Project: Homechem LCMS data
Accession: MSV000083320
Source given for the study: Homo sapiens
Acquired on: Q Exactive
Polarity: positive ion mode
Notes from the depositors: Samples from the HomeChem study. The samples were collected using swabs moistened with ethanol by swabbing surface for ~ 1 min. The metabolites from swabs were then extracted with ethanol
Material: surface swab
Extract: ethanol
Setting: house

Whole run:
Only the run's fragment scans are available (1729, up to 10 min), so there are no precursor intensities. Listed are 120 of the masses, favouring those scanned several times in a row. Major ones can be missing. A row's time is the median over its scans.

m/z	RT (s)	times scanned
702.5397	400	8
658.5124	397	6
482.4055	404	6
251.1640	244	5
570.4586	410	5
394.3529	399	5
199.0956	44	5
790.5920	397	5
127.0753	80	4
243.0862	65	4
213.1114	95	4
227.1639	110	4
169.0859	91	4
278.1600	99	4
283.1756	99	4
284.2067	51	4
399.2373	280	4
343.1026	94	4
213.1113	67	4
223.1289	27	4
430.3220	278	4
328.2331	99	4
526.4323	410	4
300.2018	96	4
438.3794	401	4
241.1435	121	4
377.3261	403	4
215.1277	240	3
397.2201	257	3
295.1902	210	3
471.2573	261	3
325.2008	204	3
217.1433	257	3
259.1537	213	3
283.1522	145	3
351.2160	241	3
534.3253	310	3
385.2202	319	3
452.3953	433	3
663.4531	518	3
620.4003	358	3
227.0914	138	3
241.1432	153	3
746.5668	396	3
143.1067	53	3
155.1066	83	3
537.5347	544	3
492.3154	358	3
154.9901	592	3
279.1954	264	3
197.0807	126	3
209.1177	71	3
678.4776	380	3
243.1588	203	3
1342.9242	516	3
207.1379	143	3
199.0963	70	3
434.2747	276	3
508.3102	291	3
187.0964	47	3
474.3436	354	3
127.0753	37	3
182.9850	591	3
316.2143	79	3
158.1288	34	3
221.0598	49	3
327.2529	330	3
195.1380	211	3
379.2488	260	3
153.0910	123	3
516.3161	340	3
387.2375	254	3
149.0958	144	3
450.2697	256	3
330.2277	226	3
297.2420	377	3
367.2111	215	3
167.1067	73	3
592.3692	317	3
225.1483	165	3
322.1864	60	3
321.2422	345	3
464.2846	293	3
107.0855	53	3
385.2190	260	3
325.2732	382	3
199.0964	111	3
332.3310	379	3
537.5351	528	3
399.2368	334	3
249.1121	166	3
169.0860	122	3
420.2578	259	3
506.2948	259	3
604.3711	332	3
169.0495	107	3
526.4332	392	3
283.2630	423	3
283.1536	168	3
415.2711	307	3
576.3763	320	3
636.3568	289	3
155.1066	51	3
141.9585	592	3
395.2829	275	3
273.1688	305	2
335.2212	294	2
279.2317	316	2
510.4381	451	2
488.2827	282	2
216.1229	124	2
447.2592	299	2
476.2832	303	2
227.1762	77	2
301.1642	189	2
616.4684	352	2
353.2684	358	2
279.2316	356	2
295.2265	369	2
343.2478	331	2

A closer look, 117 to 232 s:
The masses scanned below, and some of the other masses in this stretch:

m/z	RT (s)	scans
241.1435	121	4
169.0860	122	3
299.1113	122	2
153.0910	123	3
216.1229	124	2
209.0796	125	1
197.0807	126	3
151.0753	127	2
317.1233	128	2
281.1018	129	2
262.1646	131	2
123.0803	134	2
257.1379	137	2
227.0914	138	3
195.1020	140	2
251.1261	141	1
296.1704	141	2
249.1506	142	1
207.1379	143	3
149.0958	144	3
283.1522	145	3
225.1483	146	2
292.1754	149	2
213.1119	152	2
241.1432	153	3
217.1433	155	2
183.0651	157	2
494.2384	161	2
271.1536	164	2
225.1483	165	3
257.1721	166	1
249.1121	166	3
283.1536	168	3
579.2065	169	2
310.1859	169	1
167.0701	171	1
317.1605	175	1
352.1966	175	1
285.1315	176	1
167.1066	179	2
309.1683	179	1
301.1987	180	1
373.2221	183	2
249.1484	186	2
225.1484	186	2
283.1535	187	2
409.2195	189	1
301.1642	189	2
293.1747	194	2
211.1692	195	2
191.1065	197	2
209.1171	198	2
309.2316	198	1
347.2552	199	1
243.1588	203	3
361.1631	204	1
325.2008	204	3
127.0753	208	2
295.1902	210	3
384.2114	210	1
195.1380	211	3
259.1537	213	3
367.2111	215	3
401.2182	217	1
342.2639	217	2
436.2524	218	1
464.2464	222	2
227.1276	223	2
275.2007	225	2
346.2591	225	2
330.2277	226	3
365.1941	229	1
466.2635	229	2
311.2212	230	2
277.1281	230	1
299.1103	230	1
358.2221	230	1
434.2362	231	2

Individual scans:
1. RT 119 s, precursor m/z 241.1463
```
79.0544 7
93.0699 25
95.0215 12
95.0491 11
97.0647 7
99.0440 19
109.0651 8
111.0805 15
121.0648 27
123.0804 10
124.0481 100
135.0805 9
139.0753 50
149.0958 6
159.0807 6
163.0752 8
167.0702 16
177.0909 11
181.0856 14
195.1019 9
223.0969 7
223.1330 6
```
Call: By mass alone: 93.0699 C7H9+, 79.0544 C6H7+. No confident formula. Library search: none.

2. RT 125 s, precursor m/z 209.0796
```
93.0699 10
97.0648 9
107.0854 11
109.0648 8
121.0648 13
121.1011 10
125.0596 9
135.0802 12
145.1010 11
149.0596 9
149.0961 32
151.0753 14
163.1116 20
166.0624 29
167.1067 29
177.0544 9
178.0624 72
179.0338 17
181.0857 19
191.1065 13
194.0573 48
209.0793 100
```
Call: Mass differences fit CO to 181.0857, CH4O to 177.0544, C2H4O2 to 149.0596. By mass alone: 149.0961 C10H13O+, 125.0596 C7H9O2+, 121.0648 C8H9O+, 109.0648 C7H9O+, 107.0854 C8H11+, 97.0648 C6H9O+, 93.0699 C7H9+. No confident formula. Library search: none.

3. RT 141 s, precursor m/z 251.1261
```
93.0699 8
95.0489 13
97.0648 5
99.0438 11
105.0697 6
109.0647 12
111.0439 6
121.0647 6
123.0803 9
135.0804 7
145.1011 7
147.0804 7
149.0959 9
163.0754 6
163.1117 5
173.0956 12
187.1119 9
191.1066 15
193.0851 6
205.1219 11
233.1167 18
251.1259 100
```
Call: Likely formula C12H20O4 ([M+Na]+, ion C12H20NaO4+). A better scan would help confirm this. (p = 0.74).
Annotated peaks:
251.1259 C12H20NaO4+ (precursor)
191.1066 C12H15O2+
173.0956 C12H13O+
163.1117 C11H15O+
163.0754 C10H11O2+
149.0959 C10H13O+
147.0804 C10H11O+
145.1011 C11H13+
121.0647 C8H9O+
111.0439 C6H7O2+
109.0647 C7H9O+
105.0697 C8H9+
99.0438 C5H7O2+
97.0648 C6H9O+
95.0489 C6H7O+
93.0699 C7H9+

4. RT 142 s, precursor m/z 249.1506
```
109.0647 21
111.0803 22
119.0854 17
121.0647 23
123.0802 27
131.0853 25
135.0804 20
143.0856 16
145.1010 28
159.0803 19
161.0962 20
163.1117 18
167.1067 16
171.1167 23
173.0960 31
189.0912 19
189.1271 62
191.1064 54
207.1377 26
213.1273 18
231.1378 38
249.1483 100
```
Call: By mass alone: 171.1167 C13H15+. No confident formula. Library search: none.

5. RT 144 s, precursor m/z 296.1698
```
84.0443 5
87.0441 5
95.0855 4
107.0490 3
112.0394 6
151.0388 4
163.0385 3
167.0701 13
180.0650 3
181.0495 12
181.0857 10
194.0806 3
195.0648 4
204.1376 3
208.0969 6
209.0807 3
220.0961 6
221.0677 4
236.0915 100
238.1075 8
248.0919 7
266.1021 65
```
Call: Ion formula probably C12H26NO7+. A better scan would help confirm this. Some main peaks are unassigned, so the spectrum may be mixed.

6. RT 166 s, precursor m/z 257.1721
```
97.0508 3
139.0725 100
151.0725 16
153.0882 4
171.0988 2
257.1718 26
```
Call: No confident formula. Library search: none.

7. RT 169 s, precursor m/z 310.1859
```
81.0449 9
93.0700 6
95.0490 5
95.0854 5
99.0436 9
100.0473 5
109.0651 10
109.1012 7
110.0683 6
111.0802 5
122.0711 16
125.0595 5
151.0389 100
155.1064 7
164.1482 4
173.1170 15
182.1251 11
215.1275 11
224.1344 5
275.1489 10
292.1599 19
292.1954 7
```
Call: Ion formula probably C13H28NO7+. Another ion of the same compound would help confirm this. (p = 0.89).
Annotated peaks:
275.1489 C13H23O6+ (H2O + NH3 lost)
215.1275 C11H19O4+
173.1170 C9H17O3+
155.1064 C9H15O2+
151.0389 C8H7O3+
125.0595 C7H9O2+
111.0802 C7H11O+
109.1012 C8H13+
109.0651 C7H9O+
99.0436 C5H7O2+
95.0854 C7H11+
95.0490 C6H7O+
93.0700 C7H9+

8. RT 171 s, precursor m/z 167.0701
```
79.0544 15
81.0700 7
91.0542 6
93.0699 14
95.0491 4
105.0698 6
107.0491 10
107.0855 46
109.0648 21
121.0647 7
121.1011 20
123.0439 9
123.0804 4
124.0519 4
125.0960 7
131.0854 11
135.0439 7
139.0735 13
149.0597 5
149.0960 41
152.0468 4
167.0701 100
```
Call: Likely formula C9H10O3 ([M+H]+, ion C9H11O3+). (p = 0.84).
Annotated peaks:
167.0701 C9H11O3+ (precursor)
149.0597 C9H9O2+ (H2O lost)
135.0439 C8H7O2+ (CH4O lost)
123.0439 C7H7O2+ (C2H4O lost)
121.0647 C8H9O+ (CH2O2 lost)
109.0648 C7H9O+ (C2H2O2 lost)
107.0491 C7H7O+ (C2H4O2 lost)
105.0698 C8H9+ (CH2O3 lost)
95.0491 C6H7O+ (C3H4O2 lost)
93.0699 C7H9+ (C2H2O3 lost)
91.0542 C7H7+ (C2H4O3 lost)
81.0700 C6H9+ (C3H2O3 lost)
79.0544 C6H7+ (C3H4O3 lost)

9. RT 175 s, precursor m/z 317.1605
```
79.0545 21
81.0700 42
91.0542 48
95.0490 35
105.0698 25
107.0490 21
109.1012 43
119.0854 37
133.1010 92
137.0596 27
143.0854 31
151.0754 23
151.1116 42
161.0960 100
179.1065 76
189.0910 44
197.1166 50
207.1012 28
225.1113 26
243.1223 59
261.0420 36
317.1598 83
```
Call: Ion formula probably C15H25O7+. (p = 0.63).
Annotated peaks:
317.1598 C15H25O7+ (precursor)
243.1223 C12H19O5+ (C3H6O2 lost)
225.1113 C12H17O4+ (C3H8O3 lost)
207.1012 C12H15O3+
197.1166 C11H17O3+
189.0910 C12H13O2+
179.1065 C11H15O2+
161.0960 C11H13O+
151.1116 C10H15O+
151.0754 C9H11O2+
143.0854 C11H11+
137.0596 C8H9O2+
133.1010 C10H13+
119.0854 C9H11+
109.1012 C8H13+
107.0490 C7H7O+
105.0698 C8H9+
95.0490 C6H7O+
91.0542 C7H7+
81.0700 C6H9+
79.0545 C6H7+

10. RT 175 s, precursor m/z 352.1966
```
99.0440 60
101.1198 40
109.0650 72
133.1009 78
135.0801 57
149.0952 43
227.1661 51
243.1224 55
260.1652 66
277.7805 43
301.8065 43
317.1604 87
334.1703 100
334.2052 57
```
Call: Ion formula C15H30NO8+; adduct and structure open. A better scan would help confirm this. (p = 0.96).
Annotated peaks:
317.1604 C15H25O7+ (H2O + NH3 lost)
243.1224 C12H19O5+
149.0952 C10H13O+
133.1009 C10H13+
109.0650 C7H9O+
99.0440 C5H7O2+

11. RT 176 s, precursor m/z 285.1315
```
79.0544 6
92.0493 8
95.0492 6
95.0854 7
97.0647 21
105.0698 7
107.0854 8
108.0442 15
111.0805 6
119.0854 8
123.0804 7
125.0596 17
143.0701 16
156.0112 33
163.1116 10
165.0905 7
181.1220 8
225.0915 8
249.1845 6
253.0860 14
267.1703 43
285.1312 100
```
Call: By mass alone: 163.1116 C11H15O+, 143.0701 C7H11O3+, 125.0596 C7H9O2+, 119.0854 C9H11+, 111.0805 C7H11O+, 108.0442 C6H6NO+, 107.0854 C8H11+, 105.0698 C8H9+, 97.0647 C6H9O+, 95.0854 C7H11+, 95.0492 C6H7O+, 92.0493 C6H6N+, 79.0544 C6H7+. No confident formula. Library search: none.

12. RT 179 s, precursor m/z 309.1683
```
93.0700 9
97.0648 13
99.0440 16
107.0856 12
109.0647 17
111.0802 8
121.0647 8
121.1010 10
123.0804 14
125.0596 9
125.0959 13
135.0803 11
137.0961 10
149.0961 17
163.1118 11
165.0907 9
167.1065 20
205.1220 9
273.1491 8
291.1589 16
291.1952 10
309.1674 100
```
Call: Ion formula probably C15H26NaO5+. (p = 0.64).
Annotated peaks:
309.1674 C15H26NaO5+ (precursor)
205.1220 C13H17O2+
167.1065 C10H15O2+
165.0907 C10H13O2+
163.1118 C11H15O+
149.0961 C10H13O+
137.0961 C9H13O+
125.0596 C7H9O2+
121.0647 C8H9O+
111.0802 C7H11O+
109.0647 C7H9O+
107.0856 C8H11+
99.0440 C5H7O2+
97.0648 C6H9O+
93.0700 C7H9+

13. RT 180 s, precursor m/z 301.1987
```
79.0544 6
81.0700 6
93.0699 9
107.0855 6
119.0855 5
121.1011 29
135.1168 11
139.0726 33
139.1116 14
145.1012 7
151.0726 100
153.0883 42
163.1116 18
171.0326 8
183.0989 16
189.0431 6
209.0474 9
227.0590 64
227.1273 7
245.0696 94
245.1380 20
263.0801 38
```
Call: By mass alone: 145.1012 C11H13+, 135.1168 C10H15+, 107.0855 C8H11+, 93.0699 C7H9+, 81.0700 C6H9+, 79.0544 C6H7+. No confident formula. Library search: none.

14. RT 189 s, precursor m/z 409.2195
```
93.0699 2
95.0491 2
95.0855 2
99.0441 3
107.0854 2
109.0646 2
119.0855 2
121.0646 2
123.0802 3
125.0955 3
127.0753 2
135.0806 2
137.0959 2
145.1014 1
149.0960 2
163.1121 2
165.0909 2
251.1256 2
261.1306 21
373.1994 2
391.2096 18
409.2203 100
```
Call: Ion formula probably C20H34NaO7+. (p = 0.84).
Annotated peaks:
409.2203 C20H34NaO7+ (precursor)
391.2096 C20H32NaO6+ (H2O lost)
261.1306 C10H22NaO6+
251.1256 C12H20NaO4+
165.0909 C10H13O2+
163.1121 C11H15O+
149.0960 C10H13O+
145.1014 C11H13+
137.0959 C9H13O+
127.0753 C7H11O2+
121.0646 C8H9O+
119.0855 C9H11+
109.0646 C7H9O+
107.0854 C8H11+
99.0441 C5H7O2+
95.0855 C7H11+
95.0491 C6H7O+
93.0699 C7H9+

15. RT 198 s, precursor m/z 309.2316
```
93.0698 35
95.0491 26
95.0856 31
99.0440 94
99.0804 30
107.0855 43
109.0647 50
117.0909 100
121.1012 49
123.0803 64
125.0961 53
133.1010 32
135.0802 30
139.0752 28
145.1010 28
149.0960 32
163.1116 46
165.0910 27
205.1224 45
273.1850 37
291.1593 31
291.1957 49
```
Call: By mass alone: 145.1010 C11H13+, 133.1010 C10H13+, 117.0909 C6H13O2+, 109.0647 C7H9O+, 107.0855 C8H11+, 99.0804 C6H11O+, 99.0440 C5H7O2+, 95.0856 C7H11+, 95.0491 C6H7O+, 93.0698 C7H9+. No confident formula. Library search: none.

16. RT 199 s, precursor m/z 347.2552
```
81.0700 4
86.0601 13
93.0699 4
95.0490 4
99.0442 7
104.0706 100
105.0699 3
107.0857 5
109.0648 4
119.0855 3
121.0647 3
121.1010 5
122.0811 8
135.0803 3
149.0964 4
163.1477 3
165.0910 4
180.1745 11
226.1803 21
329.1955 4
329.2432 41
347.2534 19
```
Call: Ion formula probably C17H35N2O5+. (p = 0.76).
Annotated peaks:
347.2534 C17H35N2O5+ (precursor)
329.2432 C17H33N2O4+ (H2O lost)
226.1803 C13H24NO2+
180.1745 C12H22N+
165.0910 C10H13O2+
122.0811 C4H12NO3+
109.0648 C7H9O+
107.0857 C8H11+
104.0706 C4H10NO2+
99.0442 C5H7O2+
95.0490 C6H7O+
86.0601 C4H8NO+
81.0700 C6H9+

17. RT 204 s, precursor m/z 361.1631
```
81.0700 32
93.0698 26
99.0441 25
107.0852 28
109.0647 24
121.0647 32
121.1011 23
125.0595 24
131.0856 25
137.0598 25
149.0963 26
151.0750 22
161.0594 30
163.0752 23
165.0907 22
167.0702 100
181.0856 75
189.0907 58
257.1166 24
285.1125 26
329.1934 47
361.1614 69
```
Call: Possibly a dimer of the ion at 181.0856. By mass alone: 149.0963 C10H13O+, 137.0598 C8H9O2+, 131.0856 C10H11+, 125.0595 C7H9O2+, 121.0647 C8H9O+, 109.0647 C7H9O+, 107.0852 C8H11+, 99.0441 C5H7O2+, 93.0698 C7H9+, 81.0700 C6H9+. Candidate ion formulas, none certain: C20H25O6+, score 0.34. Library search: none.

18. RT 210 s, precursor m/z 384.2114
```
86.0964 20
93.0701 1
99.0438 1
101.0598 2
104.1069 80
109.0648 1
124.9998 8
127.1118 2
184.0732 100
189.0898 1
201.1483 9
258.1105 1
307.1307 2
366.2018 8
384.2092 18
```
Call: Tentatively the lipid LPC 8:0 (C16H34NO7P, [M+H]+). (p = 0.65).
Annotated peaks:
201.1483 C11H21O3+
184.0732 C5H15NO4P+
124.9998 C2H6O4P+
104.1069 C5H14NO+
86.0964 C5H12N+

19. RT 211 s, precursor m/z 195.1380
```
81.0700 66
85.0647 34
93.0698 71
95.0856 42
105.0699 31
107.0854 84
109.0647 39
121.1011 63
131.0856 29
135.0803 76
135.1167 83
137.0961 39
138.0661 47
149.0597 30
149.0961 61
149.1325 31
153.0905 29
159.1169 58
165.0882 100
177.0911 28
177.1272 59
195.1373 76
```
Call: Ion formula C12H19O2+; adduct and structure open. (p = 1.00).
Annotated peaks:
195.1373 C12H19O2+ (precursor)
177.1272 C12H17O+ (H2O lost)
159.1169 C12H15+ (2 H2O lost)
153.0905 C9H13O2+ (C3H6 lost)
149.1325 C11H17+ (CH2O2 lost)
149.0961 C10H13O+ (C2H6O lost)
137.0961 C9H13O+ (C3H6O lost)
135.1167 C10H15+ (C2H4O2 lost)
131.0856 C10H11+
109.0647 C7H9O+ (C5H10O lost)
107.0854 C8H11+ (C4H8O2 lost)
105.0699 C8H9+ (C4H10O2 lost)
95.0856 C7H11+
93.0698 C7H9+
85.0647 C5H9O+
81.0700 C6H9+
Chance of each structure for C12H18O2 [M+H]+:
C=C(C)C1CC=C(C)C(OC(C)=O)C1 (0.12)
other (0.88)

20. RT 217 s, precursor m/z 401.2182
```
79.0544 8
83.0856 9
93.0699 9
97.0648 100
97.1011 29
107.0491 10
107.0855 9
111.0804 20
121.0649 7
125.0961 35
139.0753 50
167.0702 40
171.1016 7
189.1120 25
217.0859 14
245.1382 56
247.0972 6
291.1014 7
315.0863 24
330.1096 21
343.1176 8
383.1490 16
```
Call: By mass alone: 171.1016 C9H15O3+, 121.0649 C8H9O+, 111.0804 C7H11O+, 107.0855 C8H11+, 107.0491 C7H7O+, 97.1011 C7H13+, 97.0648 C6H9O+, 93.0699 C7H9+, 83.0856 C6H11+, 79.0544 C6H7+. No confident formula. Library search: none.

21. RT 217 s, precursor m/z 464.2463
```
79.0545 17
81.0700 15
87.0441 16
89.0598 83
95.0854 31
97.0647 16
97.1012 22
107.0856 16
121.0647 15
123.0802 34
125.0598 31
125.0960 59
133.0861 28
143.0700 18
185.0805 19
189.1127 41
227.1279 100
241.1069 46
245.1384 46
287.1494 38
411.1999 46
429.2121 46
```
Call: Candidate ion formulas, none certain: C25H38NO5S+, score 0.68. If C25H38NO5S+: assigned ions: 411.1999 C25H31O3S+, 245.1384 C12H21O5+, 241.1069 C12H17O5+, 227.1279 C12H19O4+, 189.1127 C9H17O4+, 185.0805 C9H13O4+, 143.0700 C7H11O3+, 125.0598 C7H9O2+, 121.0647 C8H9O+, 107.0856 C8H11+, 97.1012 C7H13+, 97.0647 C6H9O+, 95.0854 C7H11+, 87.0441 C4H7O2+, 81.0700 C6H9+, 79.0545 C6H7+. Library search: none.

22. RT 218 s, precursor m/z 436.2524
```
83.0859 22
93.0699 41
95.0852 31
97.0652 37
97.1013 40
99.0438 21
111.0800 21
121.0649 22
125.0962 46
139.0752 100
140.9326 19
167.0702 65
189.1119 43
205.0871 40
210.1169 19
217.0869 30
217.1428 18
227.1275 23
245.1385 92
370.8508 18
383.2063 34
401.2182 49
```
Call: Ion formula probably C20H38NO9+.
Annotated peaks:
401.2182 C20H33O8+ (H2O + NH3 lost)
383.2063 C20H31O7+ (2 H2O + NH3 lost)
245.1385 C12H21O5+
227.1275 C12H19O4+
217.1428 C11H21O4+
189.1119 C9H17O4+
167.0702 C9H11O3+
139.0752 C8H11O2+
121.0649 C8H9O+
111.0800 C7H11O+
99.0438 C5H7O2+
97.1013 C7H13+
97.0652 C6H9O+
95.0852 C7H11+
93.0699 C7H9+
83.0859 C6H11+

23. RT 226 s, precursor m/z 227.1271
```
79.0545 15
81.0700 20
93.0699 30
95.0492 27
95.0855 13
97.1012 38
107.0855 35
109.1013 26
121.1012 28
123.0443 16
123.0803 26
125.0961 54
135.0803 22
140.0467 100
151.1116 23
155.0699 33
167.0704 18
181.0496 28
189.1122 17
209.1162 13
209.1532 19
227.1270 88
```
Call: Likely formula C12H18O4 ([M+H]+, ion C12H19O4+). (p = 0.80).
Annotated peaks:
227.1270 C12H19O4+ (precursor)
209.1162 C12H17O3+ (H2O lost)
189.1122 C9H17O4+ (C3H2 lost)
167.0704 C9H11O3+ (C3H8O lost)
155.0699 C8H11O3+ (C4H8O lost)
151.1116 C10H15O+ (C2H4O3 lost)
140.0467 C7H8O3+•
123.0443 C7H7O2+
109.1013 C8H13+
107.0855 C8H11+
97.1012 C7H13+
95.0855 C7H11+
95.0492 C6H7O+
93.0699 C7H9+
81.0700 C6H9+
79.0545 C6H7+

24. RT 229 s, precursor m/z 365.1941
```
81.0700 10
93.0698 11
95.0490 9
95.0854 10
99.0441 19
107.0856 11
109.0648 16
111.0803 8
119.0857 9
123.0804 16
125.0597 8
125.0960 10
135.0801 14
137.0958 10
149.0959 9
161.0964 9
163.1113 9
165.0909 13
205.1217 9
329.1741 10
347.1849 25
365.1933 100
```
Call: Mass differences fit 2 H2O to 329.1741. By mass alone: 163.1113 C11H15O+, 149.0959 C10H13O+, 137.0958 C9H13O+, 125.0597 C7H9O2+, 119.0857 C9H11+, 111.0803 C7H11O+, 109.0648 C7H9O+, 107.0856 C8H11+, 99.0441 C5H7O2+, 95.0854 C7H11+, 95.0490 C6H7O+, 93.0698 C7H9+, 81.0700 C6H9+. No confident formula. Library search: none. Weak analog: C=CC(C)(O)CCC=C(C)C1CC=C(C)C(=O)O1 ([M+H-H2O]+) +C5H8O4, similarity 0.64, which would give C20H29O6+.

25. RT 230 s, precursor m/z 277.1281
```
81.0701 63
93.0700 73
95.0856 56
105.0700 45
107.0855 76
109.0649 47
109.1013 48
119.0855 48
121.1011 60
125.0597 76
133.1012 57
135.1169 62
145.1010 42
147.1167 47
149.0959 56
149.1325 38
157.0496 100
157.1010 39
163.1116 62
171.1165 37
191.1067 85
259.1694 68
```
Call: Likely Triethyl citrate, CCOC(=O)CC(O)(CC(=O)OCC)C(=O)OCC (C12H20O7, [M+H]+). A better scan would help confirm this. (p = 0.73).
Annotated peaks:
163.1116 C11H15O+
157.0496 C7H9O4+
149.0959 C10H13O+
147.1167 C11H15+
145.1010 C11H13+
135.1169 C10H15+
133.1012 C10H13+
125.0597 C7H9O2+
119.0855 C9H11+
109.1013 C8H13+
109.0649 C7H9O+
107.0855 C8H11+
105.0700 C8H9+
95.0856 C7H11+
93.0700 C7H9+
81.0701 C6H9+
Chance of each structure for C12H20O7 [M+H]+:
Triethyl citrate, CCOC(=O)CC(O)(CC(=O)OCC)C(=O)OCC (0.73)
diethyl 3-hydroxy-3-(2-methoxyacetyl)pentanedioate, CCOC(=O)CC(O)(CC(=O)OCC)C(=O)COC (0.03)
other (0.24)

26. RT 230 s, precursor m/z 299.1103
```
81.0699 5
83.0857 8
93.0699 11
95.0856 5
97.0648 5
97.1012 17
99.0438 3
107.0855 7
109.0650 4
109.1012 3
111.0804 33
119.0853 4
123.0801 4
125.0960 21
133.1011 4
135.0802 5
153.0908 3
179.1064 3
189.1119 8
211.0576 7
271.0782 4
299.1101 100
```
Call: Elutes with scan 25, and together they fit one molecule, C12H20O7, as [M+H]+ there and [M+Na]+ here. Tentatively Triethyl citrate, CCOC(=O)CC(O)(CC(=O)OCC)C(=O)OCC (C12H20O7, [M+Na]+). (p = 0.51).
Annotated peaks:
299.1101 C12H20NaO7+ (precursor)
271.0782 C10H16NaO7+ (C2H4 lost)
211.0576 C8H12NaO5+ (C4H8O2 lost)
189.1119 C9H17O4+
179.1064 C11H15O2+
153.0908 C9H13O2+
133.1011 C10H13+
119.0853 C9H11+
111.0804 C7H11O+
109.1012 C8H13+
109.0650 C7H9O+
107.0855 C8H11+
99.0438 C5H7O2+
97.1012 C7H13+
97.0648 C6H9O+
95.0856 C7H11+
93.0699 C7H9+
83.0857 C6H11+
81.0699 C6H9+
Chance of each structure for C12H20O7 [M+Na]+:
Triethyl citrate, CCOC(=O)CC(O)(CC(=O)OCC)C(=O)OCC (0.51)
CCOC(=O)C(O)C1CCC(C(O)C(=O)OCC)O1 (0.04)
other (0.45)

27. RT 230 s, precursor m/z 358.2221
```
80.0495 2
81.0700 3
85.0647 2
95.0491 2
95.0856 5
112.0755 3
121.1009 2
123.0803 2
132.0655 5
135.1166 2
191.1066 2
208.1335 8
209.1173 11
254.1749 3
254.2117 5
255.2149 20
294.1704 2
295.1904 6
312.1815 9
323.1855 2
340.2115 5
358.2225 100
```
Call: Ion formula probably C18H32NO6+. (p = 0.79).
Annotated peaks:
358.2225 C18H32NO6+ (precursor)
340.2115 C18H30NO5+ (H2O lost)
323.1855 C18H27O5+ (H2O + NH3 lost)
312.1815 C16H26NO5+ (C2H6O lost)
295.1904 C17H27O4+ (CH5NO2 lost)
294.1704 C16H24NO4+
254.2117 C15H28NO2+
254.1749 C14H24NO3+
209.1173 C12H17O3+
208.1335 C12H18NO2+
191.1066 C12H15O2+
135.1166 C10H15+
132.0655 C5H10NO3+
112.0755 C6H10NO+
95.0856 C7H11+
95.0491 C6H7O+
85.0647 C5H9O+
81.0700 C6H9+
80.0495 C5H6N+

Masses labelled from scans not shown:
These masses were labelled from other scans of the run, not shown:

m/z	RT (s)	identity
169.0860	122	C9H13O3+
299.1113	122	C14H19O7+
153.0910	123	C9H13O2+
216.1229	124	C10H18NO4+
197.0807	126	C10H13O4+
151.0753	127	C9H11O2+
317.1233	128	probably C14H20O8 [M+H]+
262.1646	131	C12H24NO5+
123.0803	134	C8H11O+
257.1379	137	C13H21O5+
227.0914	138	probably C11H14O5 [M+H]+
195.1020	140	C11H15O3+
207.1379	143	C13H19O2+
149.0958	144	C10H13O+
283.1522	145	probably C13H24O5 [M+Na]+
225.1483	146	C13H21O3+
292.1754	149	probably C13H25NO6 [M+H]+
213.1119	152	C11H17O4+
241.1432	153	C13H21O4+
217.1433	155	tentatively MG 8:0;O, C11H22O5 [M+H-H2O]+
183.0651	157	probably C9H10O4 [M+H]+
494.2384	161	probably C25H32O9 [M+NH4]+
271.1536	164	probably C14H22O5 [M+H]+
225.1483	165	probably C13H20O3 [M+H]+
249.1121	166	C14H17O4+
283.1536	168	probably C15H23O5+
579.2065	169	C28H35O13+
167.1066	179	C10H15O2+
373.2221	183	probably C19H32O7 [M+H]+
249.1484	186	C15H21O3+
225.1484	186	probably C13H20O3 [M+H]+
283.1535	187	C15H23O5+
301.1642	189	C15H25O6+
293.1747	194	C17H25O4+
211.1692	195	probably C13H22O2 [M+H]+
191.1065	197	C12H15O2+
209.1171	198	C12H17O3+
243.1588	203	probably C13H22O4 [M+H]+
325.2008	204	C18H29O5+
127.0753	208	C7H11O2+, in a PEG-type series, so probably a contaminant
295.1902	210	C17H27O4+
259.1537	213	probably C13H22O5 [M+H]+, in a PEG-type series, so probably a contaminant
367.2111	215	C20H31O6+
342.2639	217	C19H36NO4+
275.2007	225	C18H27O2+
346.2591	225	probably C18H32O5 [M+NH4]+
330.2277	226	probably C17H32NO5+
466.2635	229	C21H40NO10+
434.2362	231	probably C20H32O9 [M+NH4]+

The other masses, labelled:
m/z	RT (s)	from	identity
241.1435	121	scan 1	unknown
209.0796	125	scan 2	unknown
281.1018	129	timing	probably [M+H-2H2O]+ of the molecule that gives 317.1233 (C14H20O8)
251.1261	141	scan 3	probably C12H20O4 [M+Na]+
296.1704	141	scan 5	tentatively C12H26NO7+ (the spectrum may be mixed)
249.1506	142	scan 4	unknown
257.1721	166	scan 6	unknown
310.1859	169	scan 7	tentatively C13H28NO7+
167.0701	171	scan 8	probably C9H10O3 [M+H]+
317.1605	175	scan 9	tentatively C15H25O7+
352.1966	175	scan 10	probably C15H30NO8+
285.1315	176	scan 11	unknown
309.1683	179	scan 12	tentatively C15H26NaO5+
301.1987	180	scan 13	unknown
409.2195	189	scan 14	tentatively C20H34NaO7+
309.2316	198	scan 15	unknown
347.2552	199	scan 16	tentatively C17H35N2O5+
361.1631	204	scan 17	unknown
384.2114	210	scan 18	tentatively LPC 8:0, C16H34NO7P [M+H]+
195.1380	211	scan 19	C12H19O2+
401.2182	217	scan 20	unknown
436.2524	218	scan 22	tentatively C20H38NO9+
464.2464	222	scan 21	unknown
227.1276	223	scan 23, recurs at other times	probably C12H18O4 [M+H]+ (perhaps background, or a peak's tail)
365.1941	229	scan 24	unknown
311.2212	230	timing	probably [M+H-H2O]+ of the molecule that gives 346.2591 (C18H32O5)
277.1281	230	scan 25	likely Triethyl citrate, C12H20O7 [M+H]+, usually a lab contaminant
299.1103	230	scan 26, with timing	probably [M+Na]+ of the molecule that gives 277.1281 (likely Triethyl citrate), usually a lab contaminant
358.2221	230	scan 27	tentatively C18H32NO6+

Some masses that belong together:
- At 128 s, 2 masses probably come from one molecule, C14H20O8: 317.1233 [M+H]+ and 281.1018 [M+H-2H2O]+.
- At 225 s, 2 masses probably come from one molecule, C18H32O5: 346.2591 [M+NH4]+ and 311.2212 [M+H-H2O]+.
- At 230 s, 2 masses probably come from one molecule, likely Triethyl citrate (C12H20O7), usually a lab contaminant: 277.1281 [M+H]+ and 299.1103 [M+Na]+.